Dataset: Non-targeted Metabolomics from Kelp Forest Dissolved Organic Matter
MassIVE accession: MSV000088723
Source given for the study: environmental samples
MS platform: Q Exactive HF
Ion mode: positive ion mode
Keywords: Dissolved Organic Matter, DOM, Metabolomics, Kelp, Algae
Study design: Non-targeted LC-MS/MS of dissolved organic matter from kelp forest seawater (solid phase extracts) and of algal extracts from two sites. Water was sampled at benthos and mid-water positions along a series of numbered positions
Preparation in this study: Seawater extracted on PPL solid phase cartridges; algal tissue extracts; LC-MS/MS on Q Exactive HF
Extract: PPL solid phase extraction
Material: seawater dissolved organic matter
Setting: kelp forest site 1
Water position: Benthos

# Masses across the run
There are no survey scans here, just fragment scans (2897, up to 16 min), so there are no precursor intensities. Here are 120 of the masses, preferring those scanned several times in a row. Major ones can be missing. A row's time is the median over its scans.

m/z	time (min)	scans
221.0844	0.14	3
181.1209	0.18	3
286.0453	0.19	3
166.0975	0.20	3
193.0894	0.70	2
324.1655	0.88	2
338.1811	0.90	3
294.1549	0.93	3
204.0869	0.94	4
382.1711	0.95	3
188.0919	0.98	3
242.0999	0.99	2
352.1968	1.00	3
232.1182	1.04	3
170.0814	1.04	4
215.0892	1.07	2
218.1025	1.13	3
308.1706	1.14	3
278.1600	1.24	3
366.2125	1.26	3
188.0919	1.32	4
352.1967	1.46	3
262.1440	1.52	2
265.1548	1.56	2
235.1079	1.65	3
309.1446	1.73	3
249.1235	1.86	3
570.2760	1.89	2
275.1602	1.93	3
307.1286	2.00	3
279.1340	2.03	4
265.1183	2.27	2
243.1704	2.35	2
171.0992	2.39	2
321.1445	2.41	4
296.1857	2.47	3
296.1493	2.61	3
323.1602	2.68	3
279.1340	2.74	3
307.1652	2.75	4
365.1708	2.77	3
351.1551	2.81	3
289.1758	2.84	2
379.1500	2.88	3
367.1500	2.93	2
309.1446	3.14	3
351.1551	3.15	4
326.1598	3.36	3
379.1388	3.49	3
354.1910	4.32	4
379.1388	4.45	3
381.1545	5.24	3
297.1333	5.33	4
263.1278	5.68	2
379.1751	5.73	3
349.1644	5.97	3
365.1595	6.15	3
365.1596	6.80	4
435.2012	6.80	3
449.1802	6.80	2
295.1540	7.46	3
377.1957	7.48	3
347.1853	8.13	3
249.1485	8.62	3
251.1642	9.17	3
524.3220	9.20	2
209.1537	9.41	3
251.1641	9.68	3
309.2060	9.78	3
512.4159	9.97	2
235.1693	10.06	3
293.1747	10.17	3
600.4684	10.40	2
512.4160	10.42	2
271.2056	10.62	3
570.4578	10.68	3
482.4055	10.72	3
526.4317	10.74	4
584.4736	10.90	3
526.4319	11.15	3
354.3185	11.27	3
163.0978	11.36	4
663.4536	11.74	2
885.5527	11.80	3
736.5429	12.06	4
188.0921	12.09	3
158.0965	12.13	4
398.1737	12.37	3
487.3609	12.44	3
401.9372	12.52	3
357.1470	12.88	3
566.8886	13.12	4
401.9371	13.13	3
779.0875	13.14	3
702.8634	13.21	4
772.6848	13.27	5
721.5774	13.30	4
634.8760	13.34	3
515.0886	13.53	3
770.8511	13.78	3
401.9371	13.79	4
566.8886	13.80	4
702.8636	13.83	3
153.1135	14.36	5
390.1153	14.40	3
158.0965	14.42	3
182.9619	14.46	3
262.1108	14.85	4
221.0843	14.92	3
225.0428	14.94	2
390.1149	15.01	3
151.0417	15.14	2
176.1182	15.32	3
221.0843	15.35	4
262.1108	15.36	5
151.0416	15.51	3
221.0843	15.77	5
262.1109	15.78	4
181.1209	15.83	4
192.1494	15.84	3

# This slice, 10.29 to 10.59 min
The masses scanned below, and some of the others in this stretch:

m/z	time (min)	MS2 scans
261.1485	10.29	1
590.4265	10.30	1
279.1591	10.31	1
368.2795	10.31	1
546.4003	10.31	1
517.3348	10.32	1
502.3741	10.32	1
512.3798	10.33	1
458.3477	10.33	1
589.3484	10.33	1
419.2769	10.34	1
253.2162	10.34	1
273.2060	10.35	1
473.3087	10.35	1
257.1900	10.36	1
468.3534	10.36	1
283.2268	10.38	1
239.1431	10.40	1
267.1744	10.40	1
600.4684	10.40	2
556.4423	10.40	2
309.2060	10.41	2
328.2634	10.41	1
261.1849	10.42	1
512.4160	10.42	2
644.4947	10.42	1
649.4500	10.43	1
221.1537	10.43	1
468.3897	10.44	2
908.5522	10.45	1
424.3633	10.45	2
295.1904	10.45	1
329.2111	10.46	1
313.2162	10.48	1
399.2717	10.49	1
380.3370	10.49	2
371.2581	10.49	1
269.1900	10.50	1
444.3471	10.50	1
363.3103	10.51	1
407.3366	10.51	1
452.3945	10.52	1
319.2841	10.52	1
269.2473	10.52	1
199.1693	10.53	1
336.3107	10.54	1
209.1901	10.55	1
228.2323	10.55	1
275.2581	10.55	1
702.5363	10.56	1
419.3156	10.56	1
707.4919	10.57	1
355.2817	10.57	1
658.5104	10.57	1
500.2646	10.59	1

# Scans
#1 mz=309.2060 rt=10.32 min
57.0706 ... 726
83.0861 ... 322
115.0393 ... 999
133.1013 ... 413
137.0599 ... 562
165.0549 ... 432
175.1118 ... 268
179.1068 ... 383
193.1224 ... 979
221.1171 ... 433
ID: Ion formula C18H29O4+; adduct and structure open.
Assigned peaks:
- m/z 221.1171 C13H17O3+
- m/z 193.1224 C12H17O2+
- m/z 179.1068 C11H15O2+
- m/z 175.1118 C12H15O+
- m/z 165.0549 C9H9O3+
- m/z 137.0599 C8H9O2+
- m/z 133.1013 C10H13+
- m/z 115.0393 C5H7O3+
- m/z 83.0861 C6H11+
- m/z 57.0706 C4H9+

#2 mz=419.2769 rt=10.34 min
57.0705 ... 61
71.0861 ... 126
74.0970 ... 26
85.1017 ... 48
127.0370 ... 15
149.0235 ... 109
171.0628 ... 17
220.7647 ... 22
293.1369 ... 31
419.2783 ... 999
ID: C23H40NaO5+; most likely C23H40O5 as [M+Na]+. No structure assigned. This ion alone may not settle the call.
Assigned peaks:
- m/z 419.2783 precursor
- m/z 293.1369 C14H22NaO5+
- m/z 171.0628 C6H12NaO4+
- m/z 149.0235 C8H5O3+
- m/z 127.0370 C4H8NaO3+
- m/z 85.1017 C6H13+
- m/z 71.0861 C5H11+
- m/z 57.0705 C4H9+

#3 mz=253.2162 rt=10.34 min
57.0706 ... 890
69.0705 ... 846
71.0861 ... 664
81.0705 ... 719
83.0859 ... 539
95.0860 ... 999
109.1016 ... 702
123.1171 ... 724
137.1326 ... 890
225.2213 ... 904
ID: Ion formula C16H29O2+; adduct and structure open. Class: Fatty Acyls.
Assigned peaks:
- m/z 225.2213 C15H29O+
- m/z 137.1326 C10H17+
- m/z 123.1171 C9H15+
- m/z 109.1016 C8H13+
- m/z 95.0860 C7H11+
- m/z 83.0859 C6H11+
- m/z 81.0705 C6H9+
- m/z 71.0861 C5H11+
- m/z 69.0705 C5H9+
- m/z 57.0706 C4H9+

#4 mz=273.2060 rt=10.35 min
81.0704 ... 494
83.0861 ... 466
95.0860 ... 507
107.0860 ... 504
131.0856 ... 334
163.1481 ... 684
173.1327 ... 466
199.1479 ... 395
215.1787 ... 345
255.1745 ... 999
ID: Tentative composition C15H29O4+.
Assigned peaks:
- m/z 173.1327 C13H17+
- m/z 163.1481 C12H19+
- m/z 131.0856 C10H11+
- m/z 107.0860 C8H11+
- m/z 95.0860 C7H11+
- m/z 83.0861 C6H11+
- m/z 81.0704 C6H9+

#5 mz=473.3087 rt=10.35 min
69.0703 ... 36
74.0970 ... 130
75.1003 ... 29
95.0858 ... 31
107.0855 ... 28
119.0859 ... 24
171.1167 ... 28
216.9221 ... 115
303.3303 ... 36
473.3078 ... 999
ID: Ion formula C23H46NaO8+; adduct and structure open. This ion alone may not settle the call.

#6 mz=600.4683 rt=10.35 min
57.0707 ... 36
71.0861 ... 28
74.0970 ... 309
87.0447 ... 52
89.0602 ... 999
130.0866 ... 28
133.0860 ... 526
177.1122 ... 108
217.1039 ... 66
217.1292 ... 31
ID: Ion formula C30H66NO10+; adduct and structure open. Class: Organooxygen compounds.
Assigned peaks:
- m/z 177.1122 C8H17O4+
- m/z 133.0860 C6H13O3+
- m/z 89.0602 C4H9O2+
- m/z 87.0447 C4H7O2+

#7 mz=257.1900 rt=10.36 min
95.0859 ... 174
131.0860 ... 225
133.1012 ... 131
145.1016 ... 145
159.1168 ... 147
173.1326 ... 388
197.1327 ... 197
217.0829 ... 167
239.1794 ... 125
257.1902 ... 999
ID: Ion formula C18H25O+; adduct and structure open.
Assigned peaks:
- m/z 257.1902 precursor
- m/z 239.1794 C18H23+
- m/z 197.1327 C15H17+
- m/z 173.1326 C13H17+
- m/z 159.1168 C12H15+
- m/z 145.1016 C11H13+
- m/z 133.1012 C10H13+
- m/z 131.0860 C10H11+
- m/z 95.0859 C7H11+

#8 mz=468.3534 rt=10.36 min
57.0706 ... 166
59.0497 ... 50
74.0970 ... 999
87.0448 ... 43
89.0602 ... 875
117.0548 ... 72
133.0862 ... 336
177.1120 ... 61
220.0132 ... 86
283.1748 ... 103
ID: Tentative composition C23H50NO8+. This scan alone may not settle the call.
Assigned peaks:
- m/z 283.1748 C12H27O7+
- m/z 177.1120 C8H17O4+
- m/z 133.0862 C6H13O3+
- m/z 117.0548 C5H9O3+
- m/z 89.0602 C4H9O2+
- m/z 87.0448 C4H7O2+
- m/z 59.0497 C3H7O+
- m/z 57.0706 C4H9+

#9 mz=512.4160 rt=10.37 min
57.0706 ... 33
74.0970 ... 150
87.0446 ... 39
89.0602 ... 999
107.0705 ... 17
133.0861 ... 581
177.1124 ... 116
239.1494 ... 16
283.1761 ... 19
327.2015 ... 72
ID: Tentatively Dodecylheptaglycol, CCCCCCCCCCCCOCCOCCOCCOCCOCCOCCOCCO or a related isomer (C26H54O8, [M+NH4]+).
Assigned peaks:
- m/z 327.2015 C14H31O8+
- m/z 177.1124 C8H17O4+
- m/z 133.0861 C6H13O3+
- m/z 89.0602 C4H9O2+

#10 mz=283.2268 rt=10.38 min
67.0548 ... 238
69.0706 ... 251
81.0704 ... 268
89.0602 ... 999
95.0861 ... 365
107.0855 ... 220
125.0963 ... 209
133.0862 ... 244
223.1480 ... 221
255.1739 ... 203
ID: C17H31O3+; most likely C17H30O3 as [M+H]+. No structure assigned.
Assigned peaks:
- m/z 125.0963 C8H13O+
- m/z 107.0855 C8H11+
- m/z 95.0861 C7H11+
- m/z 81.0704 C6H9+
- m/z 69.0706 C5H9+
- m/z 67.0548 C5H7+

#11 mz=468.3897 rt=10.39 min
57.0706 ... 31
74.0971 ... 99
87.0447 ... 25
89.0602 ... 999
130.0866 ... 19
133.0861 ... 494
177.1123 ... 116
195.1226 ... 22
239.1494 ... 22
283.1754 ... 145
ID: C24H54NO7+; most likely C24H50O7 as [M+NH4]+. No structure assigned. Class: Organooxygen compounds.
Assigned peaks:
- m/z 283.1754 C12H27O7+
Structure candidates for C24H50O7 [M+NH4]+, most likely first:
- 0.38 Hexaethylene glycol monododecyl ether, CCCCCCCCCCCCOCCOCCOCCOCCOCCOCCO
- 0.05 CCCCCCCCCCC(C)OCCOCCOCCOCCOCCOCCO (in silico)
- 0.57 something else

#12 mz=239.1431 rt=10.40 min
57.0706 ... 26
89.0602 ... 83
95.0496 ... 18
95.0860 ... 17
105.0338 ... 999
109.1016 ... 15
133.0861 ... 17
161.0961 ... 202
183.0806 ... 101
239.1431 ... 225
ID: Ion formula C17H19O+; adduct and structure open. Class: Benzene and substituted derivatives.
Assigned peaks:
- m/z 239.1431 precursor
- m/z 183.0806 C13H11O+
- m/z 161.0961 C11H13O+
- m/z 105.0338 C7H5O+

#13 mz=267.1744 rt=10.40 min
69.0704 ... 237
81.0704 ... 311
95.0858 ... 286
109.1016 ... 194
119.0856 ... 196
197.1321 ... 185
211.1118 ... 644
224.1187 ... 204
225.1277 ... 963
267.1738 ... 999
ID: Ion formula C19H23O+; adduct and structure open.
Assigned peaks:
- m/z 267.1738 precursor
- m/z 225.1277 C16H17O+
- m/z 211.1118 C15H15O+
- m/z 197.1321 C15H17+
- m/z 119.0856 C9H11+
- m/z 109.1016 C8H13+
- m/z 95.0858 C7H11+
- m/z 81.0704 C6H9+
- m/z 69.0704 C5H9+

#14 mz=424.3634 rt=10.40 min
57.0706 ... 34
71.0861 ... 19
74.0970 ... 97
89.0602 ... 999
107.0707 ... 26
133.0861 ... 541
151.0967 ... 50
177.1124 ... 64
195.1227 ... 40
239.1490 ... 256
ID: Likely Laureth-5, CCCCCCCCCCCCOCCOCCOCCOCCOCCO or a close isomer (C22H46O6, [M+NH4]+).
Assigned peaks:
- m/z 239.1490 C10H23O6+
- m/z 195.1227 C8H19O5+
- m/z 151.0967 C6H15O4+
Structure candidates for C22H46O6 [M+NH4]+, most likely first:
- 0.48 Laureth-5, CCCCCCCCCCCCOCCOCCOCCOCCOCCO
- 0.17 CCCCCCCCCCC(C)OCCOCCOCCOCCOCCO
- 0.09 CCCCCCCCCC(CC)OCCOCCOCCOCCOCCO
- 0.04 CCCCCCCC(CCCC)OCCOCCOCCOCCOCCO
- 0.22 something else

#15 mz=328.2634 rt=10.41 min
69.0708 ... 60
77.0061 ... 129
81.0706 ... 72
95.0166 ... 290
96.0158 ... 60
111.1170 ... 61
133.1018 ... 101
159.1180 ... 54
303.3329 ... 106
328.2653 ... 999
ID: Low-mass fragments fit 133.1018 C10H13+, 111.1170 C8H15+.

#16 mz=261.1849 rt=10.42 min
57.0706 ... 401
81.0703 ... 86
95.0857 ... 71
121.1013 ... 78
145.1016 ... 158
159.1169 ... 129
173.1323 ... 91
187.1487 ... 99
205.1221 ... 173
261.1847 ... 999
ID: Ion formula C17H25O2+; adduct and structure open.
Assigned peaks:
- m/z 261.1847 precursor
- m/z 205.1221 C13H17O2+
- m/z 187.1487 C14H19+
- m/z 173.1323 C13H17+
- m/z 159.1169 C12H15+
- m/z 145.1016 C11H13+
- m/z 121.1013 C9H13+
- m/z 95.0857 C7H11+
- m/z 81.0703 C6H9+
- m/z 57.0706 C4H9+

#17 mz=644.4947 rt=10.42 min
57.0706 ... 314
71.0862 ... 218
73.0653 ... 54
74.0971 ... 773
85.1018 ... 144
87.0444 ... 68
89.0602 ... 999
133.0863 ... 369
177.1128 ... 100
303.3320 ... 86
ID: Ion formula C32H70NO11+; adduct and structure open. Class: Organooxygen compounds.
Assigned peaks:
- m/z 177.1128 C8H17O4+
- m/z 133.0863 C6H13O3+
- m/z 89.0602 C4H9O2+
- m/z 87.0444 C4H7O2+
- m/z 85.1018 C6H13+
- m/z 73.0653 C4H9O+
- m/z 71.0862 C5H11+
- m/z 57.0706 C4H9+

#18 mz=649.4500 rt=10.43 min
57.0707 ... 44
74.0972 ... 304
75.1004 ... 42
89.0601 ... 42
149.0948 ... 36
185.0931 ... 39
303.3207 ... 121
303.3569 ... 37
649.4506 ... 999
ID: Ion formula C32H66NaO11+; adduct and structure open. This ion alone may not settle the call.

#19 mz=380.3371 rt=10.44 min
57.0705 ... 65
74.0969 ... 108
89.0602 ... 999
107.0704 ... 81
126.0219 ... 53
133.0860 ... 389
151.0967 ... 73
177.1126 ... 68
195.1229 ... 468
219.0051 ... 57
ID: Tentatively 3,6,9,12-Tetraoxatetracosan-1-ol, CCCCCCCCCCCCOCCOCCOCCOCCO or a related isomer (C20H42O5, [M+NH4]+). Class: Organooxygen compounds.
Assigned peaks:
- m/z 195.1229 C8H19O5+
- m/z 151.0967 C6H15O4+
- m/z 107.0704 C4H11O3+
- m/z 57.0705 C4H9+

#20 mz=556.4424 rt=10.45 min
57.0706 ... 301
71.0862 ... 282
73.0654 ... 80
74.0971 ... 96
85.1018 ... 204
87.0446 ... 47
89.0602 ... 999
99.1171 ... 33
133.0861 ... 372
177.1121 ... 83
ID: Likely Octaethylene glycol monododecyl ether, CCCCCCCCCCCCOCCOCCOCCOCCOCCOCCOCCOCCO or a close isomer (C28H58O9, [M+NH4]+).
Assigned peaks:
- m/z 177.1121 C8H17O4+
- m/z 133.0861 C6H13O3+
- m/z 89.0602 C4H9O2+
- m/z 87.0446 C4H7O2+
- m/z 85.1018 C6H13+
- m/z 73.0654 C4H9O+
- m/z 71.0862 C5H11+
- m/z 57.0706 C4H9+

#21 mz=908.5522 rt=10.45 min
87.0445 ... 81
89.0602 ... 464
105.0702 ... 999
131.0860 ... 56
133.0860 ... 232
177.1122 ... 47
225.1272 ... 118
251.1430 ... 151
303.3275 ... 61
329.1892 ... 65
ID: Low-mass fragments fit 133.0860 C6H13O3+, 131.0860 C10H11+, 105.0702 C8H9+, 89.0602 C4H9O2+, 87.0445 C4H7O2+. Commonly read as 133.0860 (polyethylene glycol unit), 89.0602 (polyethylene glycol unit), though other structures fit.

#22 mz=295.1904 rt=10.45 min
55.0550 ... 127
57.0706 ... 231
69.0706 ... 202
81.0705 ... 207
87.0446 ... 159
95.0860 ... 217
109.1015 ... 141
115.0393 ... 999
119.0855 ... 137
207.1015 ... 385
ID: Ion formula C17H27O4+; adduct and structure open.
Assigned peaks:
- m/z 207.1015 C12H15O3+
- m/z 119.0855 C9H11+
- m/z 115.0393 C5H7O3+
- m/z 109.1015 C8H13+
- m/z 95.0860 C7H11+
- m/z 87.0446 C4H7O2+
- m/z 81.0705 C6H9+
- m/z 69.0706 C5H9+
- m/z 57.0706 C4H9+
- m/z 55.0550 C4H7+

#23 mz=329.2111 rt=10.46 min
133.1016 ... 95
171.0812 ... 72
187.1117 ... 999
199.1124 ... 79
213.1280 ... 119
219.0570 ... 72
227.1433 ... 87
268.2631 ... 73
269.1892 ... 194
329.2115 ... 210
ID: Ion formula C21H29O3+; adduct and structure open.
Assigned peaks:
- m/z 329.2115 precursor
- m/z 227.1433 C16H19O+
- m/z 213.1280 C15H17O+
- m/z 199.1124 C14H15O+
- m/z 187.1117 C13H15O+
- m/z 171.0812 C12H11O+
- m/z 133.1016 C10H13+

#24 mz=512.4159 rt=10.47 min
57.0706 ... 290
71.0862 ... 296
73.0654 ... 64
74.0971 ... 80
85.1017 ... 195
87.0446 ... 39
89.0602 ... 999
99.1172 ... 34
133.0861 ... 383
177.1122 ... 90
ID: Ion formula C26H58NO8+; adduct and structure open. Class: Organooxygen compounds.
Assigned peaks:
- m/z 177.1122 C8H17O4+
- m/z 133.0861 C6H13O3+
- m/z 89.0602 C4H9O2+
- m/z 85.1017 C6H13+
- m/z 73.0654 C4H9O+
- m/z 71.0862 C5H11+
- m/z 57.0706 C4H9+

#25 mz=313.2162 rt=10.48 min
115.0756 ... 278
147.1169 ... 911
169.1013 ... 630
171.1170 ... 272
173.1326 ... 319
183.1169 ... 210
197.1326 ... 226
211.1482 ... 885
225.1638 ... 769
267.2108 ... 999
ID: Ion formula C21H29O2+; adduct and structure open. Class: Prenol lipids.
Assigned peaks:
- m/z 267.2108 C20H27+
- m/z 225.1638 C17H21+
- m/z 211.1482 C16H19+
- m/z 197.1326 C15H17+
- m/z 183.1169 C14H15+
- m/z 173.1326 C13H17+
- m/z 171.1170 C13H15+
- m/z 169.1013 C13H13+
- m/z 147.1169 C11H15+
- m/z 115.0756 C6H11O2+

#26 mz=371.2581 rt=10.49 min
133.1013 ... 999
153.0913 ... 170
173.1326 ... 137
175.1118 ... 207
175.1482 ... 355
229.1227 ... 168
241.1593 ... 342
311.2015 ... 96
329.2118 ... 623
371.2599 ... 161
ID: Ion formula C24H35O3+; adduct and structure open.
Assigned peaks:
- m/z 371.2599 precursor
- m/z 329.2118 C21H29O3+
- m/z 311.2015 C21H27O2+
- m/z 241.1593 C17H21O+
- m/z 229.1227 C15H17O2+
- m/z 175.1482 C13H19+
- m/z 175.1118 C12H15O+
- m/z 173.1326 C13H17+
- m/z 153.0913 C9H13O2+
- m/z 133.1013 C10H13+

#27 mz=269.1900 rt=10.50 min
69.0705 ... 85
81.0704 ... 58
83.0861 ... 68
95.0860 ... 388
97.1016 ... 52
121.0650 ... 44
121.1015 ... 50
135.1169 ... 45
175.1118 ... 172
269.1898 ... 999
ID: Ion formula C19H25O+; adduct and structure open.
Assigned peaks:
- m/z 269.1898 precursor
- m/z 175.1118 C12H15O+
- m/z 135.1169 C10H15+
- m/z 121.1015 C9H13+
- m/z 121.0650 C8H9O+
- m/z 97.1016 C7H13+
- m/z 95.0860 C7H11+
- m/z 83.0861 C6H11+
- m/z 81.0704 C6H9+
- m/z 69.0705 C5H9+

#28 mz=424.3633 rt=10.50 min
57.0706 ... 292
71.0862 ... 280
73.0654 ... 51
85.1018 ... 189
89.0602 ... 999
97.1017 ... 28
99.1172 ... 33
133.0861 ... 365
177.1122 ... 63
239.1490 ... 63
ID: Tentatively Laureth-5, CCCCCCCCCCCCOCCOCCOCCOCCOCCO or a related isomer (C22H46O6, [M+NH4]+). Class: Organooxygen compounds.
Assigned peaks:
- m/z 239.1490 C10H23O6+
- m/z 85.1018 C6H13+
- m/z 73.0654 C4H9O+
- m/z 71.0862 C5H11+
- m/z 57.0706 C4H9+

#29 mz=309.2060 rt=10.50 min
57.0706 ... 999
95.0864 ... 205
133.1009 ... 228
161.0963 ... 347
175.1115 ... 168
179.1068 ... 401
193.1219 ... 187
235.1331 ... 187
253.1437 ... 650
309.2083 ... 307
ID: C18H29O4+; most likely C18H28O4 as [M+H]+. No structure assigned.
Assigned peaks:
- m/z 309.2083 precursor
- m/z 253.1437 C14H21O4+
- m/z 235.1331 C14H19O3+
- m/z 193.1219 C12H17O2+
- m/z 179.1068 C11H15O2+
- m/z 175.1115 C12H15O+
- m/z 161.0963 C11H13O+
- m/z 133.1009 C10H13+
- m/z 95.0864 C7H11+
- m/z 57.0706 C4H9+

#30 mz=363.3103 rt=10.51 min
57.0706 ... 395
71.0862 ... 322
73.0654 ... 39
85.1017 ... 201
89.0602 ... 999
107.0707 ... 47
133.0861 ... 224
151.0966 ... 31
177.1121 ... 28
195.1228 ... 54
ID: Elutes with scan 19, and together they fit one molecule, C20H42O5, as [M+NH4]+ there and [M+H]+ here. 3,6,9,12-Tetraoxatetracosan-1-ol, C20H42O5, [M+H]+, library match (level 2). SMILES CCCCCCCCCCCCOCCOCCOCCOCCO Chain isomers are possible.
Assigned peaks:
- m/z 195.1228 C8H19O5+
- m/z 151.0966 C6H15O4+
- m/z 107.0707 C4H11O3+
- m/z 85.1017 C6H13+
- m/z 73.0654 C4H9O+
- m/z 71.0862 C5H11+
- m/z 57.0706 C4H9+

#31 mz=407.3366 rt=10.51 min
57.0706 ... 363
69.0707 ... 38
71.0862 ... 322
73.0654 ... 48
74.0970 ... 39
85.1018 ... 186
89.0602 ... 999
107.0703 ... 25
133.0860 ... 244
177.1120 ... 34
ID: Comes out with scan 14, and the two masses fit one molecule, C22H46O6, as [M+NH4]+ there and [M+H]+ here. Laureth-5, C22H46O6, [M+H]+, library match (level 2). SMILES CCCCCCCCCCCCOCCOCCOCCOCCOCCO Chain isomers are possible.
Assigned peaks:
- m/z 85.1018 C6H13+
- m/z 73.0654 C4H9O+
- m/z 71.0862 C5H11+
- m/z 69.0707 C5H9+
- m/z 57.0706 C4H9+

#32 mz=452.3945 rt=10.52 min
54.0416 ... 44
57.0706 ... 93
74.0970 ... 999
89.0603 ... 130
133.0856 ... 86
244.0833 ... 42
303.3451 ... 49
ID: Low-mass fragments fit 89.0603 C4H9O2+, 74.0970 C4H12N+.

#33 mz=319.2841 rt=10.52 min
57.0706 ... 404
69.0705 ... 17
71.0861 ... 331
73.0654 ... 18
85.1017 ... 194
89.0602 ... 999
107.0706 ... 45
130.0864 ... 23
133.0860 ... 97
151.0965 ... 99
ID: Triethylene Glycol Monododecyl Ether, C18H38O4, [M+H]+, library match (level 2). SMILES CCCCCCCCCCCCOCCOCCOCCO Chain isomers are possible.
Assigned peaks:
- m/z 151.0965 C6H15O4+
- m/z 107.0706 C4H11O3+
- m/z 85.1017 C6H13+
- m/z 73.0654 C4H9O+
- m/z 71.0861 C5H11+
- m/z 57.0706 C4H9+

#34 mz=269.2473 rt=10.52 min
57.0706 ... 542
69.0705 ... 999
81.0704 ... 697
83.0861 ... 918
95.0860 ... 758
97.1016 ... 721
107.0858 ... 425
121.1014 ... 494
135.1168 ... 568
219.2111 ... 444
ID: Ion formula C17H33O2+; adduct and structure open. Class: Fatty Acyls.
Assigned peaks:
- m/z 219.2111 C16H27+
- m/z 135.1168 C10H15+
- m/z 121.1014 C9H13+
- m/z 107.0858 C8H11+
- m/z 97.1016 C7H13+
- m/z 95.0860 C7H11+
- m/z 83.0861 C6H11+
- m/z 81.0704 C6H9+
- m/z 69.0705 C5H9+
- m/z 57.0706 C4H9+
Structure candidates for C17H34O3 [M+H-H2O]+, most likely first:
- 0.07 methyl 7-hydroxyhexadecanoate, CCCCCCCCCC(O)CCCCCC(=O)OC
- 0.07 methyl 10-hydroxyhexadecanoate, CCCCCCC(O)CCCCCCCCC(=O)OC
- 0.06 methyl 8-hydroxyhexadecanoate, CCCCCCCCC(O)CCCCCCC(=O)OC
- 0.05 methyl 6-hydroxyhexadecanoate, CCCCCCCCCCC(O)CCCCC(=O)OC
- 0.03 methyl 9-hydroxyhexadecanoate, CCCCCCCC(O)CCCCCCCC(=O)OC
- 0.72 something else

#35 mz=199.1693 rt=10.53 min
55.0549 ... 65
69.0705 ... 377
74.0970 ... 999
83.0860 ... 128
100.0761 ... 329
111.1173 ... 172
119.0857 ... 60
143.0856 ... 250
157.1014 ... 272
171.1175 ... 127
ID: Ion formula C12H23O2+; adduct and structure open. Much of the strong signal is not assigned to this ion.

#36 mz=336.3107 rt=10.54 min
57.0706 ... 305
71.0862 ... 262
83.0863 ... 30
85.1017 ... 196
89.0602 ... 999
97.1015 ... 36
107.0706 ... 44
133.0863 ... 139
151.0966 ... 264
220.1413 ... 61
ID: Appears at about the same time as scan 33, and together they fit one molecule, C18H38O4, as [M+H]+ there and [M+NH4]+ here. Likely Triethylene Glycol Monododecyl Ether, CCCCCCCCCCCCOCCOCCOCCO or a close isomer (C18H38O4, [M+NH4]+). Class: Organooxygen compounds.
Assigned peaks:
- m/z 151.0966 C6H15O4+
- m/z 107.0706 C4H11O3+
- m/z 85.1017 C6H13+
- m/z 71.0862 C5H11+
- m/z 57.0706 C4H9+

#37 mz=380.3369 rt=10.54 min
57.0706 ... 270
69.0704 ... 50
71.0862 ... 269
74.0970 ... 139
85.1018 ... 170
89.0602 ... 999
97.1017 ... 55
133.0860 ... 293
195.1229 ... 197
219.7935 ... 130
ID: Appears at about the same time as scan 30, and the two masses fit one molecule, C20H42O5, as [M+H]+ there and [M+NH4]+ here. Likely 3,6,9,12-Tetraoxatetracosan-1-ol, CCCCCCCCCCCCOCCOCCOCCOCCO or a close isomer (C20H42O5, [M+NH4]+). Class: Organooxygen compounds.
Assigned peaks:
- m/z 195.1229 C8H19O5+
- m/z 97.1017 C7H13+
- m/z 85.1018 C6H13+
- m/z 71.0862 C5H11+
- m/z 69.0704 C5H9+
- m/z 57.0706 C4H9+

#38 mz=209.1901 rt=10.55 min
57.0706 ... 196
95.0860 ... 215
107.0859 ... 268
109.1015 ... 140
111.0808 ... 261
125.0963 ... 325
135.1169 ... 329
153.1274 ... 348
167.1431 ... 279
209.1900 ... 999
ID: Ion formula C14H25O+; adduct and structure open.
Assigned peaks:
- m/z 209.1900 precursor
- m/z 167.1431 C11H19O+
- m/z 153.1274 C10H17O+
- m/z 135.1169 C10H15+
- m/z 125.0963 C8H13O+
- m/z 111.0808 C7H11O+
- m/z 109.1015 C8H13+
- m/z 107.0859 C8H11+
- m/z 95.0860 C7H11+
- m/z 57.0706 C4H9+

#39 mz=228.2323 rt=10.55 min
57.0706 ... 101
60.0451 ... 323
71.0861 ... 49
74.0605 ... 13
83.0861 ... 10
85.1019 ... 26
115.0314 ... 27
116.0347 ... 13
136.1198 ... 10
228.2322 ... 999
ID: C14H30NO+; most likely C14H29NO as [M+H]+. No structure assigned.
Assigned peaks:
- m/z 228.2322 precursor
- m/z 85.1019 C6H13+
- m/z 74.0605 C3H8NO+
- m/z 71.0861 C5H11+
- m/z 60.0451 C2H6NO+
- m/z 57.0706 C4H9+
Structure candidates for C14H29NO [M+H]+, most likely first:
- 0.48 N-dodecylacetamide, CCCCCCCCCCCCNC(C)=O
- 0.52 something else

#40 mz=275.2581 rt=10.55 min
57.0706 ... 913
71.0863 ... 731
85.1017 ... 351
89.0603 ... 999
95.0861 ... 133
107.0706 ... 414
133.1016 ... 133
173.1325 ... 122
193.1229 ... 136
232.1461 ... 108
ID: Likely 2-(2-dodecoxyethoxy)ethanol, CCCCCCCCCCCCOCCOCCO or a close isomer (C16H34O3, [M+H]+). Class: Organooxygen compounds.
Assigned peaks:
- m/z 107.0706 C4H11O3+
- m/z 95.0861 C7H11+
- m/z 85.1017 C6H13+
- m/z 71.0863 C5H11+
- m/z 57.0706 C4H9+

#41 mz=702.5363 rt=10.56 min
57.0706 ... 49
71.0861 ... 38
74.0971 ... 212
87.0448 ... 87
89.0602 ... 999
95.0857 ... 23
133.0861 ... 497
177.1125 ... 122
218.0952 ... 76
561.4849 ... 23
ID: Tentative composition C35H76NO12+.
Assigned peaks:
- m/z 177.1125 C8H17O4+
- m/z 133.0861 C6H13O3+
- m/z 89.0602 C4H9O2+
- m/z 87.0448 C4H7O2+
- m/z 57.0706 C4H9+

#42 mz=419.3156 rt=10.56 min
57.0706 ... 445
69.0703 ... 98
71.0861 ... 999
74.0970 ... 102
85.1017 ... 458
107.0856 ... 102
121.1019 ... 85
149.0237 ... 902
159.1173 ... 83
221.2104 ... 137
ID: C26H43O4+; most likely C26H42O4 as [M+H]+. No structure assigned. Class: Benzene and substituted derivatives.
Assigned peaks:
- m/z 159.1173 C12H15+
- m/z 149.0237 C8H5O3+
- m/z 121.1019 C9H13+
- m/z 107.0856 C8H11+
- m/z 85.1017 C6H13+
- m/z 71.0861 C5H11+
- m/z 69.0703 C5H9+
- m/z 57.0706 C4H9+

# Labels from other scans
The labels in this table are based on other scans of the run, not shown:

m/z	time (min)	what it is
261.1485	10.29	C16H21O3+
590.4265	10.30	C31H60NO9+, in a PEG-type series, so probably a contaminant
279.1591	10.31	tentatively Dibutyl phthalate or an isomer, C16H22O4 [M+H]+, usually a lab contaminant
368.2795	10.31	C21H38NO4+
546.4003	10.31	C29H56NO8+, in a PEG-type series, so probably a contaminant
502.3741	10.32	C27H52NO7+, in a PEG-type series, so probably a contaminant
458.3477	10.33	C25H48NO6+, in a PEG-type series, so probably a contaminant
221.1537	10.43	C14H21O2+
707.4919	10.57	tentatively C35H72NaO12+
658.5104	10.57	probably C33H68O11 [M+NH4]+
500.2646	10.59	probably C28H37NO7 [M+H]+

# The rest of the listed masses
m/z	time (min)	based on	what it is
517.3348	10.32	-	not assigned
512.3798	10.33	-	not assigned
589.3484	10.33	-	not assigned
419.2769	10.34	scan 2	probably C23H40O5 [M+Na]+
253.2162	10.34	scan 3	C16H29O2+
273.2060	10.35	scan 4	tentatively C15H29O4+
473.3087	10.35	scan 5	probably C23H46NaO8+
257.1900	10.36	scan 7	C18H25O+
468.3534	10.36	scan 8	tentatively C23H50NO8+
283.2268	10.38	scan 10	probably C17H30O3 [M+H]+
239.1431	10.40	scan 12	C17H19O+
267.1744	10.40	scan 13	C19H23O+
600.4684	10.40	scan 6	C30H66NO10+, in a PEG-type series, so probably a contaminant
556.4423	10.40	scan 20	likely Octaethylene glycol monododecyl ether or an isomer, C28H58O9 [M+NH4]+, usually a lab contaminant
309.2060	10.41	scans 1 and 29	probably C18H28O4 [M+H]+
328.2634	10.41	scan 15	not assigned
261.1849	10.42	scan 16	C17H25O2+
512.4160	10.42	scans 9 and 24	tentatively Dodecylheptaglycol or an isomer, C26H54O8 [M+NH4]+, usually a lab contaminant
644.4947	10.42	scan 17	C32H70NO11+, in a PEG-type series, so probably a contaminant
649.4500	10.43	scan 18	probably C32H66NaO11+
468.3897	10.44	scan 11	probably C24H50O7 [M+NH4]+, in a PEG-type series, so probably a contaminant
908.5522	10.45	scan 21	not assigned
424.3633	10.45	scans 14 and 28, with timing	probably [M+NH4]+ of the molecule that gives 407.3366 (putatively Laureth-5 or an isomer), usually a lab contaminant
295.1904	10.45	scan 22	C17H27O4+
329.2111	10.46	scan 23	C21H29O3+
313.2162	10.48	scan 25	C21H29O2+
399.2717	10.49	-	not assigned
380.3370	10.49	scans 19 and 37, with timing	probably [M+NH4]+ of the molecule that gives 363.3103 (putatively 3,6,9,12-Tetraoxatetracosan-1-ol or an isomer), usually a lab contaminant
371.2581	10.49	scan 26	C24H35O3+
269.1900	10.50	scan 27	C19H25O+
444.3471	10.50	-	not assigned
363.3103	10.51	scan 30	putatively 3,6,9,12-Tetraoxatetracosan-1-ol or an isomer, C20H42O5 [M+H]+, usually a lab contaminant
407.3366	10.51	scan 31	putatively Laureth-5 or an isomer, C22H46O6 [M+H]+, usually a lab contaminant
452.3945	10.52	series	probably an ethoxylated polymer, one of a series 44.026 Da apart in neutral mass
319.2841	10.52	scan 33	putatively Triethylene Glycol Monododecyl Ether or an isomer, C18H38O4 [M+H]+, usually a lab contaminant
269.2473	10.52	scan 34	C17H33O2+
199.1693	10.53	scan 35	probably C12H23O2+ (the spectrum may be mixed)
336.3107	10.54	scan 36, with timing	probably [M+NH4]+ of the molecule that gives 319.2841 (putatively Triethylene Glycol Monododecyl Ether or an isomer), usually a lab contaminant
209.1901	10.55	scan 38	C14H25O+
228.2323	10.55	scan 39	probably C14H29NO [M+H]+
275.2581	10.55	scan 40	likely 2-(2-dodecoxyethoxy)ethanol or an isomer, C16H34O3 [M+H]+, usually a lab contaminant
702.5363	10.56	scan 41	tentatively C35H76NO12+
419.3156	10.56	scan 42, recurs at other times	probably C26H42O4 [M+H]+ (perhaps background, or a peak's tail)
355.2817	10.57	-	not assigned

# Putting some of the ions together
- At 10.51 min, 2 masses probably come from one molecule, putatively 3,6,9,12-Tetraoxatetracosan-1-ol or an isomer (C20H42O5), usually a lab contaminant: 363.3103 [M+H]+ and 380.3370 [M+NH4]+.
- At 10.51 min, 2 masses probably come from one molecule, putatively Laureth-5 or an isomer (C22H46O6), usually a lab contaminant: 407.3366 [M+H]+ and 424.3633 [M+NH4]+.
- At 10.52 min, 2 masses probably come from one molecule, putatively Triethylene Glycol Monododecyl Ether or an isomer (C18H38O4), usually a lab contaminant: 319.2841 [M+H]+ and 336.3107 [M+NH4]+.